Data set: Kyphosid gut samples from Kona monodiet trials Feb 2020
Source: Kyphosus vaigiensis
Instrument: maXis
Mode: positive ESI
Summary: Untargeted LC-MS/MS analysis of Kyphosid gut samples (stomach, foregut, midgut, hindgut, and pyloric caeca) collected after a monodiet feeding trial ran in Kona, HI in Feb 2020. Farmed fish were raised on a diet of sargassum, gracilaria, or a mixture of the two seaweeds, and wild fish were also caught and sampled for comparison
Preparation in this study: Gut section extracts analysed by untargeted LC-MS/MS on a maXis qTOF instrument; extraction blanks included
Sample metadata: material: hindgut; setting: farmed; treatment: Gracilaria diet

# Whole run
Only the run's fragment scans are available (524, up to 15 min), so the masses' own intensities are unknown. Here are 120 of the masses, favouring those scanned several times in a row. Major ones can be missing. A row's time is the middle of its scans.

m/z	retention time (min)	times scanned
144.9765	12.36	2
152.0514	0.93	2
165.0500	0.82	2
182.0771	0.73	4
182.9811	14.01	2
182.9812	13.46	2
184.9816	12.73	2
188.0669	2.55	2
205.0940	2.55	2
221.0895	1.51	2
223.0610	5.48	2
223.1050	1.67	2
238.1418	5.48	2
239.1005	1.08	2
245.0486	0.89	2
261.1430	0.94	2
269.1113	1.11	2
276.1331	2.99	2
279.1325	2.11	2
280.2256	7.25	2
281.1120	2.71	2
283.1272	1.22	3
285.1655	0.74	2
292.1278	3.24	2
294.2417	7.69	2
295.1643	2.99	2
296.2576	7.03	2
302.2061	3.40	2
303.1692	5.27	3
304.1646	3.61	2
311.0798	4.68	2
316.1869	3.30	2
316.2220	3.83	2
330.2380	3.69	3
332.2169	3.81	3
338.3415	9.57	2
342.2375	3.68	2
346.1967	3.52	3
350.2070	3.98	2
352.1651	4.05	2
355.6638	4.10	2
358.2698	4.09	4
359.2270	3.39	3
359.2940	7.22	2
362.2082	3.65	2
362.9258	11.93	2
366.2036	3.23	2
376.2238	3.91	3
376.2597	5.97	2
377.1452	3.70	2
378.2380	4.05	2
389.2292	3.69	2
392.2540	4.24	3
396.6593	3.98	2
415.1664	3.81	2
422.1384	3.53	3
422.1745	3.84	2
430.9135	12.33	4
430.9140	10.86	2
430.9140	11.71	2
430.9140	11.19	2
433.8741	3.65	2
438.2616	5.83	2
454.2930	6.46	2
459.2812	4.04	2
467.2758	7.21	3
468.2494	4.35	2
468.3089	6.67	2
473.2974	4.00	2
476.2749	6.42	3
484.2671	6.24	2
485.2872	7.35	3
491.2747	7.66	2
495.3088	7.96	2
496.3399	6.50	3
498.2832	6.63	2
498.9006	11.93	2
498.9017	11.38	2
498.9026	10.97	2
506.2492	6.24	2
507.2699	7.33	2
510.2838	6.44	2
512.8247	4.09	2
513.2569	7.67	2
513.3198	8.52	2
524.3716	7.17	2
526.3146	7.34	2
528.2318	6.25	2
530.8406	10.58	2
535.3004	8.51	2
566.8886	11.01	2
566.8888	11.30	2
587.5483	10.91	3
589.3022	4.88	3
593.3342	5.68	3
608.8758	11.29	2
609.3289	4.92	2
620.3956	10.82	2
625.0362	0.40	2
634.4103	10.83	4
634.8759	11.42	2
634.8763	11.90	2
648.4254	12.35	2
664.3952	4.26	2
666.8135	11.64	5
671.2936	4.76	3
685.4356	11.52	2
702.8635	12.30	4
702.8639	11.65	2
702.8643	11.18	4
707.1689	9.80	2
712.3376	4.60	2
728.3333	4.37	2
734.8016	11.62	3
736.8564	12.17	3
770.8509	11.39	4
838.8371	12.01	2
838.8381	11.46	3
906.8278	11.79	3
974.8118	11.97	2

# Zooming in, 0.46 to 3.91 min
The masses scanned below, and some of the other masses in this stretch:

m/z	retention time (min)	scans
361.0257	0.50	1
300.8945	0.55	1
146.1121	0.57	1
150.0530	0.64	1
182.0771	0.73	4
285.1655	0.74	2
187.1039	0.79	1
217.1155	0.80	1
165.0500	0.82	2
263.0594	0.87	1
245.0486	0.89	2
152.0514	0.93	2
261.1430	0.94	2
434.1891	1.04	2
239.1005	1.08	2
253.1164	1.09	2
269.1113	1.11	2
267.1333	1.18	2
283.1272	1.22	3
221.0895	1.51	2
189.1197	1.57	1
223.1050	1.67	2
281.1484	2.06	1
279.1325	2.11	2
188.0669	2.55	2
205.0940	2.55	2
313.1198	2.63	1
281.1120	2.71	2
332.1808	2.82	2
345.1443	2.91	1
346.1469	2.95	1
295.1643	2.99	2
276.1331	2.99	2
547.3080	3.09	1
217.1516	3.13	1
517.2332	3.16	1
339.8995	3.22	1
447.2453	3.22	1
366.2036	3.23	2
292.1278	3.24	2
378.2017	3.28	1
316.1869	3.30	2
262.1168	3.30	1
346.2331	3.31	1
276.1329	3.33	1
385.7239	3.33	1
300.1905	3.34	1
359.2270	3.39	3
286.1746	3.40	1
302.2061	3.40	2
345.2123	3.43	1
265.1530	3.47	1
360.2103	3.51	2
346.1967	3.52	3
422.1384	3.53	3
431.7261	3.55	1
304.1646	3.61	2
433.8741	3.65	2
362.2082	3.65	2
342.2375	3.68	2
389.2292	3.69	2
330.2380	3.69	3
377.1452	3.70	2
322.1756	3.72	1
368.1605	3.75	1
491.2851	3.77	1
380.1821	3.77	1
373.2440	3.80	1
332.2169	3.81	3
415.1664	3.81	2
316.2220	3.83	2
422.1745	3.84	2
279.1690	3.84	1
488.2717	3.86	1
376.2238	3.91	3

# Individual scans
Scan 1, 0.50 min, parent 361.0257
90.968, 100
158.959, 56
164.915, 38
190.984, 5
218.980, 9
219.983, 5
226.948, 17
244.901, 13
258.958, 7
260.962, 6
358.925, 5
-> Likely inorganic or metal-containing ion.

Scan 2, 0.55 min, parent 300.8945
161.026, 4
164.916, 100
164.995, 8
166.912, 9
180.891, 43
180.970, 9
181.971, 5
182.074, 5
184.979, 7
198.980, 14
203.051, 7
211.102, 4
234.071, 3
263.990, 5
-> Likely inorganic or metal-containing ion.

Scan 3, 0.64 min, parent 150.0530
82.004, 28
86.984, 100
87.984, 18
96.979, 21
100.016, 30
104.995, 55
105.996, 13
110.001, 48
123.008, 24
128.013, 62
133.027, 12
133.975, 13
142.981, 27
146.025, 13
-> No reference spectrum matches. No formula scored well. Neutral losses: NH3 to 133.027, C2H7N to 104.995.

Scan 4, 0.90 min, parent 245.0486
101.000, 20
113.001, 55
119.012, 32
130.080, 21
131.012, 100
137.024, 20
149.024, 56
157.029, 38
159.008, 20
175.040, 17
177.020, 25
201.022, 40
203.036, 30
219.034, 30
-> Reads as calcium adduct ion (CaC13H12NNa+).

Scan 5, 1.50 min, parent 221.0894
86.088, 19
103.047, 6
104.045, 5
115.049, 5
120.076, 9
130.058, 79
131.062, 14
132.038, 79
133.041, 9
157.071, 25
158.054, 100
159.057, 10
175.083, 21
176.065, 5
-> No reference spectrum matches. Candidate ion formulas, none certain: C9H12F3N2O+ 0.12. Neutral losses: CH2O2 to 175.083.

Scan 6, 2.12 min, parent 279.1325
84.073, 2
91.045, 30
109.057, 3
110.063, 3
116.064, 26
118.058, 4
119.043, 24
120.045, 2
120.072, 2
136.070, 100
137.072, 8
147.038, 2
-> Tentative composition C14H19N2O4+. This scan alone may not settle the call. Some main peaks are unassigned, so the spectrum may be mixed.

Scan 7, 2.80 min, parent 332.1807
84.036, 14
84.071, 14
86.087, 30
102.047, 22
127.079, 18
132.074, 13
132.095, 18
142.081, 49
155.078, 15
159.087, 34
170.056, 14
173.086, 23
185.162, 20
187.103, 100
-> Tentative composition C14H26N3O6+. This scan alone may not settle the call.

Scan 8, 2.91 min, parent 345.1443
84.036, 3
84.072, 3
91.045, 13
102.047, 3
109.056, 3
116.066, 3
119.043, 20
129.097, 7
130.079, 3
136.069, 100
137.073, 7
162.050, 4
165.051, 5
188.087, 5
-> Composition C18H21N2O5+; not identified further. This scan alone may not settle the call. Some main peaks are unassigned, so the spectrum may be mixed.

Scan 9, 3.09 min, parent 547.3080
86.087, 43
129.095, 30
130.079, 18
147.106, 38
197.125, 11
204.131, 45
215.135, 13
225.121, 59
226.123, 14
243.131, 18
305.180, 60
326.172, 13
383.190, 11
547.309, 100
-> Tentative composition C23H43N6O9+.
Assigned peaks: 197.125: C5H17N4O4+ | 243.131: C6H19N4O6+ | 305.180: C12H25N4O5+ | 326.172: C15H24N3O5+ | 547.309: precursor

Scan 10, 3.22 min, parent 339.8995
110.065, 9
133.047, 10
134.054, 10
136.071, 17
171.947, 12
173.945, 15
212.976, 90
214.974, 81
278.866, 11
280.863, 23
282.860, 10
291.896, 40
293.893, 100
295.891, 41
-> Likely inorganic or metal-containing ion.

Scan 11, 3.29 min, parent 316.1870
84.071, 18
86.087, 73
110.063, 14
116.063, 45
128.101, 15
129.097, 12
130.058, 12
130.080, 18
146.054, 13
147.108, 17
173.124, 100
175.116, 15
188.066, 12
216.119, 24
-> Tentative composition C14H26N3O5+. This scan alone may not settle the call. Some main peaks are unassigned, so the spectrum may be mixed.

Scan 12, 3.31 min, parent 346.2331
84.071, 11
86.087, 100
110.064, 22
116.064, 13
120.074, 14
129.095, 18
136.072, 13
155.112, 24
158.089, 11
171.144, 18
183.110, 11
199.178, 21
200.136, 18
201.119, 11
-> Tentative composition C16H32N3O5+. This scan alone may not settle the call. Some main peaks are unassigned, so the spectrum may be mixed.

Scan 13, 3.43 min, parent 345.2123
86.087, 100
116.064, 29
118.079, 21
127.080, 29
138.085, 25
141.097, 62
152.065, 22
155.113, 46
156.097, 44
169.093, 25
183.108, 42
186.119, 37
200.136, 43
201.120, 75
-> Composition C15H29N4O5+; not identified further. This scan alone may not settle the call. Some main peaks are unassigned, so the spectrum may be mixed.

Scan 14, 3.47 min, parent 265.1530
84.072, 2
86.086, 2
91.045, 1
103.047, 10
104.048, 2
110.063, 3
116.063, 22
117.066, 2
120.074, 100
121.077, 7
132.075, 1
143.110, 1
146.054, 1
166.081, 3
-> Tentative composition C14H21N2O3+. Some main peaks are unassigned, so the spectrum may be mixed.

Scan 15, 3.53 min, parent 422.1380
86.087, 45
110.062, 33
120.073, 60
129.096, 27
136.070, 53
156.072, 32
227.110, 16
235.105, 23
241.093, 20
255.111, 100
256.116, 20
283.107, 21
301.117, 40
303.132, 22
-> Tentative composition C19H24N3O6S+.
Assigned peaks: 227.110: C12H19O2S+ | 255.111: C12H17NO5+• | 283.107: C16H15N2O3+ | 301.117: C16H17N2O4+ | 303.132: C16H19N2O4+

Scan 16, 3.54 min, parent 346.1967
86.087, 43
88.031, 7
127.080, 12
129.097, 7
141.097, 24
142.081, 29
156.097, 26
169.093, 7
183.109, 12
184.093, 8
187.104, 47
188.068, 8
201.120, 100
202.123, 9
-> Composition C15H28N3O6+; not identified further. This scan alone may not settle the call.

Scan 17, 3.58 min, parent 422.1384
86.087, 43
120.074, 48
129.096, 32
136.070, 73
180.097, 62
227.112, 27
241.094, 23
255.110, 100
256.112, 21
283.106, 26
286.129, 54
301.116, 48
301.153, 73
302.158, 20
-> Tentative composition C19H24N3O6S+.
Assigned peaks: 180.097: C5H14N3O4+ | 241.094: C11H15NO5+• | 255.110: C12H17NO5+• | 283.106: C13H17NO6+• | 286.129: C13H20NO6+ | 301.153: C17H21N2O3+

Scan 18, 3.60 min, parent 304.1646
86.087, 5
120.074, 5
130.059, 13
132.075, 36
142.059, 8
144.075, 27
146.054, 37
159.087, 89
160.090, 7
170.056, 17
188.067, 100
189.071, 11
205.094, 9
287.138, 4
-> Tentative composition C16H22N3O3+. This scan alone may not settle the call. Some main peaks are unassigned, so the spectrum may be mixed.

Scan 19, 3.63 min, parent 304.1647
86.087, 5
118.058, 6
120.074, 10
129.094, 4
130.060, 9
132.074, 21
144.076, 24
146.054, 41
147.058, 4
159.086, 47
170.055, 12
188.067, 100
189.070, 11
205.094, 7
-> Tentative composition C16H22N3O3+. This scan alone may not settle the call. Some main peaks are unassigned, so the spectrum may be mixed.

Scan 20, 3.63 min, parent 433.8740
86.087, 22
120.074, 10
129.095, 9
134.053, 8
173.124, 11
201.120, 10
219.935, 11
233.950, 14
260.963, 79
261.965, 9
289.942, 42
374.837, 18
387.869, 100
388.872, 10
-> Level 3: C9H9I2NO3 | [M+H]+ | 3,5-diiodo-l-tyrosine or isomer | NC(Cc1cc(I)c(O)c(I)c1)C(=O)O

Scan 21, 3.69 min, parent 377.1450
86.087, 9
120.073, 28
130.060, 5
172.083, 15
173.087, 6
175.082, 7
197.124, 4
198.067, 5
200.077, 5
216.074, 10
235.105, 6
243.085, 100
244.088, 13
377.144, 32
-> [M+H]+ of C17H20N4O6; best candidate, uncertain: Riboflavin, Cc1cc2nc3c(=O)[nH]c(=O)nc-3n(CC(O)C(O)C(O)CO)c2cc1C. This scan alone may not settle the call.
Candidates for C17H20N4O6 [M+H]+, with the chance of each: 0.58 Riboflavin, Cc1cc2nc3c(=O)[nH]c(=O)nc-3n(CC(O)C(O)C(O)CO)c2cc1C | 0.42 something else
Assigned peaks: 198.067: C11H8N3O+ | 243.085: C9H13N3O5+• | 377.144: precursor

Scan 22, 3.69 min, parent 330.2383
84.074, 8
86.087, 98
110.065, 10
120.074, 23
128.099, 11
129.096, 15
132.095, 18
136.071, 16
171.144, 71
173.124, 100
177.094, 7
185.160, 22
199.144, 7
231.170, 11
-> Tentative composition C16H32N3O4+. This scan alone may not settle the call. Some main peaks are unassigned, so the spectrum may be mixed.

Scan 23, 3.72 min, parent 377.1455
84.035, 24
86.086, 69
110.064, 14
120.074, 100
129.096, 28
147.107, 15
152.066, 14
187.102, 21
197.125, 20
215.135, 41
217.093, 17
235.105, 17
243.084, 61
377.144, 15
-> Tentative composition C17H21N4O6+.

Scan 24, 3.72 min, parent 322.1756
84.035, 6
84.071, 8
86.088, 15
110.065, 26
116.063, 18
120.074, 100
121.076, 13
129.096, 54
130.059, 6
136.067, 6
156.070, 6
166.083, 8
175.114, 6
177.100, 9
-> Tentative composition C16H24N3O4+. Another ion of the same compound would help confirm this. Some main peaks are unassigned, so the spectrum may be mixed.

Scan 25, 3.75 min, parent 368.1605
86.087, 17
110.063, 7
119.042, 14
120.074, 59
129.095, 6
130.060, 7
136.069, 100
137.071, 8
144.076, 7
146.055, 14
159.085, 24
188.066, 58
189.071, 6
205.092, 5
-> Tentative composition C20H22N3O4+. Some main peaks are unassigned, so the spectrum may be mixed.

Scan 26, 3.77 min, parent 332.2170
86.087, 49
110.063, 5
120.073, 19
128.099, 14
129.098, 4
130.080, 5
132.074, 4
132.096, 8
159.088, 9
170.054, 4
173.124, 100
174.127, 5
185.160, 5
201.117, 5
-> Tentative composition C15H30N3O5+. This scan alone may not settle the call. Some main peaks are unassigned, so the spectrum may be mixed.

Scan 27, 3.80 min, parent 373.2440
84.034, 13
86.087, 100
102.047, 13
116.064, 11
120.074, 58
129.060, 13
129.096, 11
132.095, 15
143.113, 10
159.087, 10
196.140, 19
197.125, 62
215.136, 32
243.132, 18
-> Composition C17H33N4O5+; not identified further. This scan alone may not settle the call. Some main peaks are unassigned, so the spectrum may be mixed.

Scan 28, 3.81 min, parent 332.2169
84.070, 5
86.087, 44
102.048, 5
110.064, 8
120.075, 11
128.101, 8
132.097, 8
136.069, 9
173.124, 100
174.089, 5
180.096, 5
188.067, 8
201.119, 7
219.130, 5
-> Tentative composition C15H30N3O5+. This scan alone may not settle the call. Some main peaks are unassigned, so the spectrum may be mixed.

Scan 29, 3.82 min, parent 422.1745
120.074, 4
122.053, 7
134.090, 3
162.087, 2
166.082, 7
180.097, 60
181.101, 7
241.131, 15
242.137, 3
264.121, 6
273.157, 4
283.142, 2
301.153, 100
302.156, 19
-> Tentative composition C20H28N3O5S+.
Assigned peaks: 166.082: C4H12N3O4+ | 180.097: C5H14N3O4+ | 241.131: C12H19NO4+• | 301.153: C17H21N2O3+

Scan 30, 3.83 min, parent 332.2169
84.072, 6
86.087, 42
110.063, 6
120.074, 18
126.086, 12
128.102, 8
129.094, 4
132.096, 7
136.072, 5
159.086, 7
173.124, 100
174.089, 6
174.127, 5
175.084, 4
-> Tentative composition C15H30N3O5+. This scan alone may not settle the call. Some main peaks are unassigned, so the spectrum may be mixed.

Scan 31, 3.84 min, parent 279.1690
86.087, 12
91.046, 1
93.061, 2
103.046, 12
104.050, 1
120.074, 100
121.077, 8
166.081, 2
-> Tentative composition C15H23N2O3+. This scan alone may not settle the call. Some main peaks are unassigned, so the spectrum may be mixed.

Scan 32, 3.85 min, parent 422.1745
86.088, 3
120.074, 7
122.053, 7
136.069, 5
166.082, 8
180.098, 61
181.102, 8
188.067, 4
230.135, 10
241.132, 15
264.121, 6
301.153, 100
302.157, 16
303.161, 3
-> Tentative composition C20H28N3O5S+.
Assigned peaks: 166.082: C4H12N3O4+ | 180.098: C5H14N3O4+ | 188.067: C6H10N3O4+ | 241.132: C12H19NO4+• | 301.153: C17H21N2O3+

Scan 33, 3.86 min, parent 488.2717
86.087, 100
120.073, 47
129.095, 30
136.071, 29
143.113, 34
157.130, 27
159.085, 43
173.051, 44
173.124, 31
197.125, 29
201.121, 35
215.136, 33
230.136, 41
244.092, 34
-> Tentative composition C21H38N5O8+. This scan alone may not settle the call.

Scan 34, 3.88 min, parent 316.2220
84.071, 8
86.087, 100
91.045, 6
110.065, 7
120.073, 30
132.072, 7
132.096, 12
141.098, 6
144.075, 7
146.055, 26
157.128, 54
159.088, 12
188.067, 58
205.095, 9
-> Tentative composition C15H30N3O4+. This scan alone may not settle the call. Some main peaks are unassigned, so the spectrum may be mixed.

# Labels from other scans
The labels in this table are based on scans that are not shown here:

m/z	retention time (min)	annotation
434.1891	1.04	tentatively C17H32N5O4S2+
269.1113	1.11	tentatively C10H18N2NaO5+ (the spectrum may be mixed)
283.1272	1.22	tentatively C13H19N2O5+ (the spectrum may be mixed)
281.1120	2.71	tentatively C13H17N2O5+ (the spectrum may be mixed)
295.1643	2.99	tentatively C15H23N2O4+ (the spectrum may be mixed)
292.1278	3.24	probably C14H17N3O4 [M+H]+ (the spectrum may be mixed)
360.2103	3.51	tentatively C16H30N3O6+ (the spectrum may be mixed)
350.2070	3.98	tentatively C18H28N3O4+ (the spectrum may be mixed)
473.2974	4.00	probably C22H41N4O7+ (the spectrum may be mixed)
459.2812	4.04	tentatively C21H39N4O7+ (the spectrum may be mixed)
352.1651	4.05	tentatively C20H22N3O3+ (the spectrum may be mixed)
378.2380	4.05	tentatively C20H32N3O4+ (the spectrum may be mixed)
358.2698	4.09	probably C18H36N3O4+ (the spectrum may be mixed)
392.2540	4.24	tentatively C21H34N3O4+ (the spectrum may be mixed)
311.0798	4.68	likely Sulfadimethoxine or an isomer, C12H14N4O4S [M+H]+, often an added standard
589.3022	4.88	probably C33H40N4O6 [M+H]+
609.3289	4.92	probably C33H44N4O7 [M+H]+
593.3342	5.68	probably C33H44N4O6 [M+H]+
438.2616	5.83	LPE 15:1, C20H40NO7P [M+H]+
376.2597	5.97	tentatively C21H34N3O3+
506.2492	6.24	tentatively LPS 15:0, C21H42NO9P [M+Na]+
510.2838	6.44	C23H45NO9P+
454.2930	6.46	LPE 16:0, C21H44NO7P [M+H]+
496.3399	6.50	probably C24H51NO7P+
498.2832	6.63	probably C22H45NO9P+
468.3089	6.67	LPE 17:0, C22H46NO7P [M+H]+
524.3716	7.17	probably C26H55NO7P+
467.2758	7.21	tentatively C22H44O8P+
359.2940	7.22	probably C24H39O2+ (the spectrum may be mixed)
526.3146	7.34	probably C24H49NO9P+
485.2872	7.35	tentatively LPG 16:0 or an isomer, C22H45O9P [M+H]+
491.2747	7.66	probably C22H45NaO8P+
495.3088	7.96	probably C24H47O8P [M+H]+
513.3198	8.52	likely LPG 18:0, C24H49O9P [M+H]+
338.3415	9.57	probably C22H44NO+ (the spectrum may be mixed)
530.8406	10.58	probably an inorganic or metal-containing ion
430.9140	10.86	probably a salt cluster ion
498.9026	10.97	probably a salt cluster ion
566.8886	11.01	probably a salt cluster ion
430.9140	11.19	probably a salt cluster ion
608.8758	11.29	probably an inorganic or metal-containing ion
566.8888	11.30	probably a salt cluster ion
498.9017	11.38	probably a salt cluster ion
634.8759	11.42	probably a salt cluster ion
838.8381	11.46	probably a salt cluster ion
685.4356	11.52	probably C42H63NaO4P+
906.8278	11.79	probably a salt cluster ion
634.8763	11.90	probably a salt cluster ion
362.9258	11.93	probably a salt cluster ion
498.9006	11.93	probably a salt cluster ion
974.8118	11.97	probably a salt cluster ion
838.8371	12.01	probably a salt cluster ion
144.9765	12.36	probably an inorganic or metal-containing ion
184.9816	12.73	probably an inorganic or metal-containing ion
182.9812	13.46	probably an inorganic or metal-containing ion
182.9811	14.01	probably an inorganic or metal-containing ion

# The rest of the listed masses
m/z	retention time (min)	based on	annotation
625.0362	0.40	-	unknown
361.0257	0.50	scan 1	probably an inorganic or metal-containing ion
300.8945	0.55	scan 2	probably an inorganic or metal-containing ion
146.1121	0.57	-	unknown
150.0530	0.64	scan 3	unknown
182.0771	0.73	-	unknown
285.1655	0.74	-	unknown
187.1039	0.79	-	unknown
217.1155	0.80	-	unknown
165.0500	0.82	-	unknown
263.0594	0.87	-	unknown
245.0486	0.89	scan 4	probably a calcium adduct ion
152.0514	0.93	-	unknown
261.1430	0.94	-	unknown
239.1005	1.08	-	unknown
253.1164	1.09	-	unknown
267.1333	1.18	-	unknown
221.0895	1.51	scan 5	unknown
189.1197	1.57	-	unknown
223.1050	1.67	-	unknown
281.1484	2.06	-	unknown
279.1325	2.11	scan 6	tentatively C14H19N2O4+ (the spectrum may be mixed)
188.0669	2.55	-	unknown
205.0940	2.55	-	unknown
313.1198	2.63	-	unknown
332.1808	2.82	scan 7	tentatively C14H26N3O6+
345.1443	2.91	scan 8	probably C18H21N2O5+ (the spectrum may be mixed)
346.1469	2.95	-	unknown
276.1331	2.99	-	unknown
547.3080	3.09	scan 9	tentatively C23H43N6O9+
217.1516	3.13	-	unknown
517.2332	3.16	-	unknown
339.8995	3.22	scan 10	probably an inorganic or metal-containing ion
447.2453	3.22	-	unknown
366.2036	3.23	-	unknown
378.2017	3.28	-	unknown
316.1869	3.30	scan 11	tentatively C14H26N3O5+ (the spectrum may be mixed)
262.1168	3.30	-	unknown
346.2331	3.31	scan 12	tentatively C16H32N3O5+ (the spectrum may be mixed)
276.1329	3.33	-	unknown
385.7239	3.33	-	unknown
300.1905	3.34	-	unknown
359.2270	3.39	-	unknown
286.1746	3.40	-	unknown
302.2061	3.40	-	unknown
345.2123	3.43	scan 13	probably C15H29N4O5+ (the spectrum may be mixed)
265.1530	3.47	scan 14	tentatively C14H21N2O3+ (the spectrum may be mixed)
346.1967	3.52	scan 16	probably C15H28N3O6+
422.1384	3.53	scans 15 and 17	tentatively C19H24N3O6S+
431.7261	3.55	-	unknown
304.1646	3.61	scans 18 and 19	tentatively C16H22N3O3+ (the spectrum may be mixed)
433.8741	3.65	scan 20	tentatively 3,5-diiodo-l-tyrosine or an isomer, C9H9I2NO3 [M+H]+
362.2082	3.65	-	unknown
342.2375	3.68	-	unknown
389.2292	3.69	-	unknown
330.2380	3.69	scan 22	tentatively C16H32N3O4+ (the spectrum may be mixed)
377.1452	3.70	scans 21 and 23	tentatively Riboflavin, C17H20N4O6 [M+H]+
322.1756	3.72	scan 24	tentatively C16H24N3O4+ (the spectrum may be mixed)
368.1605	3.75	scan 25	tentatively C20H22N3O4+ (the spectrum may be mixed)
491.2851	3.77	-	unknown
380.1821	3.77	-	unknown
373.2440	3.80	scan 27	probably C17H33N4O5+ (the spectrum may be mixed)
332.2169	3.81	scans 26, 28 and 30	tentatively C15H30N3O5+ (the spectrum may be mixed)
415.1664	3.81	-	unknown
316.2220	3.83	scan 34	tentatively C15H30N3O4+ (the spectrum may be mixed)
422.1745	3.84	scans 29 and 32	tentatively C20H28N3O5S+
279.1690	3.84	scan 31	tentatively C15H23N2O3+ (the spectrum may be mixed)
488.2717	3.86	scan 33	tentatively C21H38N5O8+
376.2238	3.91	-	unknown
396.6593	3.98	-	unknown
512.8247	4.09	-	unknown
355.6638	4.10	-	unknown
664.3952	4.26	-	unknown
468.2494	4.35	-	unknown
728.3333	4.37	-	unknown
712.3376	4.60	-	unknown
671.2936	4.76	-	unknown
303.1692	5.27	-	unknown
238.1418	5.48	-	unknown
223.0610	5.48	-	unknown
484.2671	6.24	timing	probably [M+H]+ of the molecule that gives 506.2492 (tentatively LPS 15:0)
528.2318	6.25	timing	probably [M+2Na-H]+ of the molecule that gives 506.2492 (tentatively LPS 15:0)
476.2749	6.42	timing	probably [M+Na]+ of the molecule that gives 454.2930 (LPE 16:0)
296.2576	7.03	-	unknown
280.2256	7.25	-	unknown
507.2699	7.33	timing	probably [M+Na]+ of the molecule that gives 485.2872 (tentatively LPG 16:0 or an isomer)
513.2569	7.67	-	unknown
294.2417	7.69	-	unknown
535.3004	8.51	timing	probably [M+Na]+ of the molecule that gives 513.3198 (likely LPG 18:0)
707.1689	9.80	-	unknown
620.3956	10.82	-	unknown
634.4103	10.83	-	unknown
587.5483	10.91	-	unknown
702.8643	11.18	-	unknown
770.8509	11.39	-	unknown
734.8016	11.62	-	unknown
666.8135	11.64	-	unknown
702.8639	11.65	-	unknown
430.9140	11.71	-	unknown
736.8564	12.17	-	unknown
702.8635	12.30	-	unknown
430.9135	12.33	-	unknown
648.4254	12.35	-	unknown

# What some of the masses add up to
- At 6.24 min, 3 masses probably come from one molecule, tentatively LPS 15:0 (C21H42NO9P): 506.2492 [M+Na]+, 484.2671 [M+H]+ and 528.2318 [M+2Na-H]+.
- At 6.46 min, 2 masses probably come from one molecule, LPE 16:0 (C21H44NO7P): 454.2930 [M+H]+ and 476.2749 [M+Na]+.
- At 7.35 min, 2 masses probably come from one molecule, tentatively LPG 16:0 or an isomer (C22H45O9P): 485.2872 [M+H]+ and 507.2699 [M+Na]+.
- At 8.52 min, 2 masses probably come from one molecule, likely LPG 18:0 (C24H49O9P): 513.3198 [M+H]+ and 535.3004 [M+Na]+.